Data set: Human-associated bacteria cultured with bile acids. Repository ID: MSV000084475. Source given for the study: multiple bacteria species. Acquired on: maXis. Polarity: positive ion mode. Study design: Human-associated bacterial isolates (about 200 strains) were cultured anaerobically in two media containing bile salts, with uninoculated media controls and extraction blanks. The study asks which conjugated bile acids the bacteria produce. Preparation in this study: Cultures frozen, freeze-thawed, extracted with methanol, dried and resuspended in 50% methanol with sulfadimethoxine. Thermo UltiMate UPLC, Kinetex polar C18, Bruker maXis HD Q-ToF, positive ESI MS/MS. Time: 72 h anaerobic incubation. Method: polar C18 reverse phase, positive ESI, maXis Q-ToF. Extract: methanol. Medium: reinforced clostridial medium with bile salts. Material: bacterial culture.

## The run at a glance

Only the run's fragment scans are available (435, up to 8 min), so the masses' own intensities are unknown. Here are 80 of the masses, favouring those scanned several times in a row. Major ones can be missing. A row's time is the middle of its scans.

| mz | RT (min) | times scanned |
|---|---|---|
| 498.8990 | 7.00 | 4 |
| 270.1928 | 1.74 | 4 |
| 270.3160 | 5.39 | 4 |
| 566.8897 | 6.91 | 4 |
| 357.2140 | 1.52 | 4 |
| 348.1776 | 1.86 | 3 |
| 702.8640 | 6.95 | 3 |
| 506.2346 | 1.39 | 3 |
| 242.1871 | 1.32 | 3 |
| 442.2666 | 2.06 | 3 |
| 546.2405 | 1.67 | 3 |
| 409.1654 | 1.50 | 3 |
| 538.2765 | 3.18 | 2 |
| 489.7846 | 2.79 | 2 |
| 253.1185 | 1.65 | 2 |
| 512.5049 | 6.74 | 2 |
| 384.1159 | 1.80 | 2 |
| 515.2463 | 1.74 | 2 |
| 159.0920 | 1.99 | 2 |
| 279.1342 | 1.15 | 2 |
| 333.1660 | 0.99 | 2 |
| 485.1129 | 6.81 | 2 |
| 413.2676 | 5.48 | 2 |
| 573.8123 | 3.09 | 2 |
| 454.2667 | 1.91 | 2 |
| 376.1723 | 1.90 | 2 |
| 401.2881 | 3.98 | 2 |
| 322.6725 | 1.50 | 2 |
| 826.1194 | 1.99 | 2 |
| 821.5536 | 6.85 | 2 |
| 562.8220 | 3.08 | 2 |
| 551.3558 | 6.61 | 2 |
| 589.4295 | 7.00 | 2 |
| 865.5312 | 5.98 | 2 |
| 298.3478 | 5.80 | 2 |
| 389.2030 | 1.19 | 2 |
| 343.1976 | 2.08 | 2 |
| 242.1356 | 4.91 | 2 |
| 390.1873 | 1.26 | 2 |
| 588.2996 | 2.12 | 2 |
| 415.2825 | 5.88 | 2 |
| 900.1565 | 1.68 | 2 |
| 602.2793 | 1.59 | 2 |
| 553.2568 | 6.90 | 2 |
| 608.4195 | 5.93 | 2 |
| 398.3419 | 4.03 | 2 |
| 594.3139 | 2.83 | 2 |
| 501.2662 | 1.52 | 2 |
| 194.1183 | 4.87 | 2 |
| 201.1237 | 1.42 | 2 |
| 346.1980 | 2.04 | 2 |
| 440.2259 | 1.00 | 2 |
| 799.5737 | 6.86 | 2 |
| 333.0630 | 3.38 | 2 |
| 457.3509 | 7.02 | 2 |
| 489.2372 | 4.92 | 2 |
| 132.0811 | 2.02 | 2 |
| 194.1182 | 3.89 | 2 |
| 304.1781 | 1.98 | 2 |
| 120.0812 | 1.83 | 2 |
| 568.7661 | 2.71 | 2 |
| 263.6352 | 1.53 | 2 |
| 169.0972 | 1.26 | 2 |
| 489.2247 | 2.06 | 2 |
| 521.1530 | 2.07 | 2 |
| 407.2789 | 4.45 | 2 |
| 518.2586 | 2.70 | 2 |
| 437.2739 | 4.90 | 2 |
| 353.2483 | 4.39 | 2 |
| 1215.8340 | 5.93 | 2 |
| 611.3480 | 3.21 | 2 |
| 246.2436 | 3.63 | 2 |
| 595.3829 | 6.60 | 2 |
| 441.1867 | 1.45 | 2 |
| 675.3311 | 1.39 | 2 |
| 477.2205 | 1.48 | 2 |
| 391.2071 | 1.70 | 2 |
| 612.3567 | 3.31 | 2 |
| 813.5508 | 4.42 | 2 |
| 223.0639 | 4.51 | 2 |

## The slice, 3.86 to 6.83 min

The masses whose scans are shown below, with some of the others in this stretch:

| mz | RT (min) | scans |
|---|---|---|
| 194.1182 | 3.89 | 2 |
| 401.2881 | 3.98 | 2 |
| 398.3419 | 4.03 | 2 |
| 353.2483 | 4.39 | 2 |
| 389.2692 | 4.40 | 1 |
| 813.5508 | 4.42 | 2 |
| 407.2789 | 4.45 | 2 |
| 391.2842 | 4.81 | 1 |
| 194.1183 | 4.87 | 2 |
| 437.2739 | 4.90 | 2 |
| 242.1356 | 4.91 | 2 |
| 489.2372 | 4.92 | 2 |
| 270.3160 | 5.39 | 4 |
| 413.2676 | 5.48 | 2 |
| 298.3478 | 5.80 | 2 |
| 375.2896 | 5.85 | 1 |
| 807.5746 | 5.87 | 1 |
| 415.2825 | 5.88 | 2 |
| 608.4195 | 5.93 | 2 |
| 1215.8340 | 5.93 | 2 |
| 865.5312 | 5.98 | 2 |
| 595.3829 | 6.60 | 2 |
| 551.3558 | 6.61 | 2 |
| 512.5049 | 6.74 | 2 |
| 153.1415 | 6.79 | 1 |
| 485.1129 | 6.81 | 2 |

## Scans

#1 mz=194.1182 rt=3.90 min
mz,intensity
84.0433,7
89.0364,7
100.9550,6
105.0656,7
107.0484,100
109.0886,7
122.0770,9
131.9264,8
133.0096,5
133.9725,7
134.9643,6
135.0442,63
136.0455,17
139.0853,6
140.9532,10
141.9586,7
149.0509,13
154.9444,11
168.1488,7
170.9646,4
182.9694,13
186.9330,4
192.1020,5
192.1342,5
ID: Composition C11H16NO2+; not identified further.
Fragment ions: 107.0484: C7H7O+ (C4H9NO lost); 135.0442: C8H7O2+ (C3H9N lost)

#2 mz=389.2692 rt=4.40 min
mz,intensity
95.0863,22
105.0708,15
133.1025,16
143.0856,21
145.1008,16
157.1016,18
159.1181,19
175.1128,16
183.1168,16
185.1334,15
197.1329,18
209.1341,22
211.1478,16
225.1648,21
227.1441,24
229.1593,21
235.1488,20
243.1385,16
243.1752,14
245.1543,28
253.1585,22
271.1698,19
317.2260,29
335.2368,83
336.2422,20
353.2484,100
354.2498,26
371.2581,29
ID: Composition C24H37O4+; not identified further.
Fragment ions: 95.0863: C7H11+; 105.0708: C8H9+; 143.0856: C11H11+; 145.1008: C11H13+; 157.1016: C12H13+; 183.1168: C14H15+; 185.1334: C14H17+; 197.1329: C15H17+; 211.1478: C16H19+; 225.1648: C17H21+; 227.1441: C16H19O+; 229.1593: C16H21O+; 243.1385: C16H19O2+; 243.1752: C17H23O+; 245.1543: C16H21O2+; 271.1698: C18H23O2+; 317.2260: C24H29+; 335.2368: C24H31O+ (3 H2O lost); 353.2484: C24H33O2+ (2 H2O lost); 371.2581: C24H35O3+ (H2O lost)

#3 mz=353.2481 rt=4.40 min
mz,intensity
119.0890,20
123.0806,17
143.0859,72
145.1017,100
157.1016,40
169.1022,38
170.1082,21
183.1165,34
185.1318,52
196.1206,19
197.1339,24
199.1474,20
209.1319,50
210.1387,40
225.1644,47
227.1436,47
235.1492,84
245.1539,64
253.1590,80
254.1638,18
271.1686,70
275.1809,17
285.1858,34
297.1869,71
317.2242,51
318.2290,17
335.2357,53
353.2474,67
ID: Composition C24H33O2+; not identified further. Possibly formed in the source.
Fragment ions: 123.0806: C8H11O+; 143.0859: C11H11+; 145.1017: C11H13+; 157.1016: C12H13+; 170.1082: C13H14+•; 183.1165: C14H15+; 185.1318: C14H17+; 199.1474: C15H19+; 209.1319: C16H17+; 225.1644: C17H21+; 227.1436: C16H19O+; 235.1492: C18H19+; 245.1539: C16H21O2+; 253.1590: C18H21O+; 271.1686: C18H23O2+ (C6H10 lost); 275.1809: C21H23+; 285.1858: C19H25O2+ (C5H8 lost); 335.2357: C24H31O+ (H2O lost); 353.2474: precursor

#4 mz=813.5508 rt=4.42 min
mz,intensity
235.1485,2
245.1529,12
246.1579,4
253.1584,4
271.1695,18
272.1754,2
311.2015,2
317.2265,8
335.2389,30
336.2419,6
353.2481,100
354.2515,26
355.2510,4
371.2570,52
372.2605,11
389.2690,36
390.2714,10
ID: Composition C48H77O10+; not identified further. Likely class: Steroids and steroid derivatives.
Fragment ions: 245.1529: C16H21O2+; 253.1584: C18H21O+; 271.1695: C18H23O2+; 317.2265: C24H29+; 335.2389: C24H31O+; 353.2481: C24H33O2+; 371.2570: C24H35O3+; 389.2690: C24H37O4+

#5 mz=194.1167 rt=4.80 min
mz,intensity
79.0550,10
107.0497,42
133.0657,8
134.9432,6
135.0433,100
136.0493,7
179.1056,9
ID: Composition C11H16NO2+; not identified further.
Fragment ions: 79.0550: C6H7+; 107.0497: C7H7O+ (C4H9NO lost); 133.0657: C9H9O+ (C2H7NO lost); 135.0433: C8H7O2+ (C3H9N lost)
Possible structures (probability): (4-carboxyphenyl)methyl-trimethylazanium, C[N+](C)(C)Cc1ccc(C(=O)O)cc1 as [M]+ (0.14); 2-phenyl-2-(trimethylazaniumyl)acetate, C[N+](C)(C)C(C(=O)[O-])c1ccccc1 as [M+H]+ (0.03); C[N+](C)(C)CC(=O)c1ccc(O)cc1 as [M]+ (in silico) (0.03); not listed (0.80)

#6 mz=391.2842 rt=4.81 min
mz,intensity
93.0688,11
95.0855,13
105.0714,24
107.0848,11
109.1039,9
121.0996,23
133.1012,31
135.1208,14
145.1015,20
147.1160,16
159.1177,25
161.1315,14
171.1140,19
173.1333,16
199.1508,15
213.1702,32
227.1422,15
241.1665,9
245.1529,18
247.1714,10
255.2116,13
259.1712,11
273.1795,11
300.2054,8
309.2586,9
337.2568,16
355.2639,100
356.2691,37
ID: Ion C24H39O4+, likely [M+H-H2O]+ of C24H40O5; structure open. Likely class: Steroids and steroid derivatives.
Fragment ions: 95.0855: C7H11+; 107.0848: C8H11+; 133.1012: C10H13+; 145.1015: C11H13+; 147.1160: C11H15+; 159.1177: C12H15+; 161.1315: C12H17+; 173.1333: C13H17+; 245.1529: C16H21O2+; 255.2116: C19H27+; 309.2586: C23H33+; 355.2639: C24H35O2+ (2 H2O lost)
Possible structures (probability): 3alpha,12alpha-Dihydroxy-5beta-chol-8-en-24-oic Acid, CC(CCC(=O)O)C1CCC2C3=C(CC(O)C21C)C1(C)CCC(O)CC1CC3 as [M+H]+ (0.16); cholic acid, CC(CCC(=O)O)C1CCC2C3C(O)CC4CC(O)CCC4(C)C3CC(O)C12C as [M+H-H2O]+ (0.10); avicholic acid, CC(CCC(=O)O)C1C(O)CC2C3C(O)CC4CC(O)CCC4(C)C3CCC21C as [M+H-H2O]+ (0.03); not listed (0.71)

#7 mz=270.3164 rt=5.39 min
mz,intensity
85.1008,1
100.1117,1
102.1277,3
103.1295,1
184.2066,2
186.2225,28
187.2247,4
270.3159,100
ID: Composition C18H40N+; not identified further.
Fragment ions: 85.1008: C6H13+; 102.1277: C6H16N+; 184.2066: C12H26N+ (C6H14 lost); 186.2225: C12H28N+ (C6H12 lost); 270.3159: precursor

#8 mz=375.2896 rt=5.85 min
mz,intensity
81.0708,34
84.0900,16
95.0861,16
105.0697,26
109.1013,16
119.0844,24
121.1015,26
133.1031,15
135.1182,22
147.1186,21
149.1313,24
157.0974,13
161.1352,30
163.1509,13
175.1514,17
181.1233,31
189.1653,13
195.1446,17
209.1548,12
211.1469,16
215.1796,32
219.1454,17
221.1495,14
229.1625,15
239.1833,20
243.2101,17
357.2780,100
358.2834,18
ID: Composition C24H39O3+; not identified further.
Fragment ions: 81.0708: C6H9+; 95.0861: C7H11+; 105.0697: C8H9+; 109.1013: C8H13+; 121.1015: C9H13+; 181.1233: C11H17O2+; 209.1548: C13H21O2+; 215.1796: C16H23+; 243.2101: C18H27+; 357.2780: C24H37O2+ (H2O lost)

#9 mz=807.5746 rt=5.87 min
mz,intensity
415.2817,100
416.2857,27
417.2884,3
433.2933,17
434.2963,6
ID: Composition C48H80NaO8+; not identified further.
Fragment ions: 415.2817: C24H40NaO4+

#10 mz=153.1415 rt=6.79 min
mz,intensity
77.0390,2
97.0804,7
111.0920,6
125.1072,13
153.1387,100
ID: Composition C9H17N2+; not identified further.
Fragment ions: 77.0390: C6H5+; 111.0920: C6H11N2+ (C3H6 lost); 125.1072: C7H13N2+ (C2H4 lost); 153.1387: precursor

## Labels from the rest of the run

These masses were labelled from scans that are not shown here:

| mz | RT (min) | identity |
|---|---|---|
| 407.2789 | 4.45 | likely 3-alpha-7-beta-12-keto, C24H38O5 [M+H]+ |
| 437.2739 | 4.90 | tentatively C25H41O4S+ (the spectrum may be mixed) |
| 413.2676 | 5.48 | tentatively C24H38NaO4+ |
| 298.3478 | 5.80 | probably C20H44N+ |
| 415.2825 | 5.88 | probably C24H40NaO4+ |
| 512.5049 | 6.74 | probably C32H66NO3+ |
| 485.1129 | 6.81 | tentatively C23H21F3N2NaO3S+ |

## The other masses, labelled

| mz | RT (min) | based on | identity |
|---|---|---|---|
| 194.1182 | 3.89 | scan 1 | C11H16NO2+ |
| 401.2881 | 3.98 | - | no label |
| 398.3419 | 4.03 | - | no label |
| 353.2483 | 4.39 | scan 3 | C24H33O2+ |
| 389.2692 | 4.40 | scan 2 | C24H37O4+ |
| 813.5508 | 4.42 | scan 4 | C48H77O10+ |
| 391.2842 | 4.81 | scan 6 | probably C24H40O5 [M+H-H2O]+ |
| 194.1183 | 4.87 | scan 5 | C11H16NO2+ |
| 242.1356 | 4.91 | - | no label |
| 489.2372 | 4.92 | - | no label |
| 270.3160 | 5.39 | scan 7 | C18H40N+ |
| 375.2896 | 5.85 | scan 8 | C24H39O3+ |
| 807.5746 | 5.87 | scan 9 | C48H80NaO8+ |
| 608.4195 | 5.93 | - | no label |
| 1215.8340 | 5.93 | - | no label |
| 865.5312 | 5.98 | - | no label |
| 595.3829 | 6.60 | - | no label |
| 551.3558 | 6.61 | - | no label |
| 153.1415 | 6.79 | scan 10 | C9H17N2+ |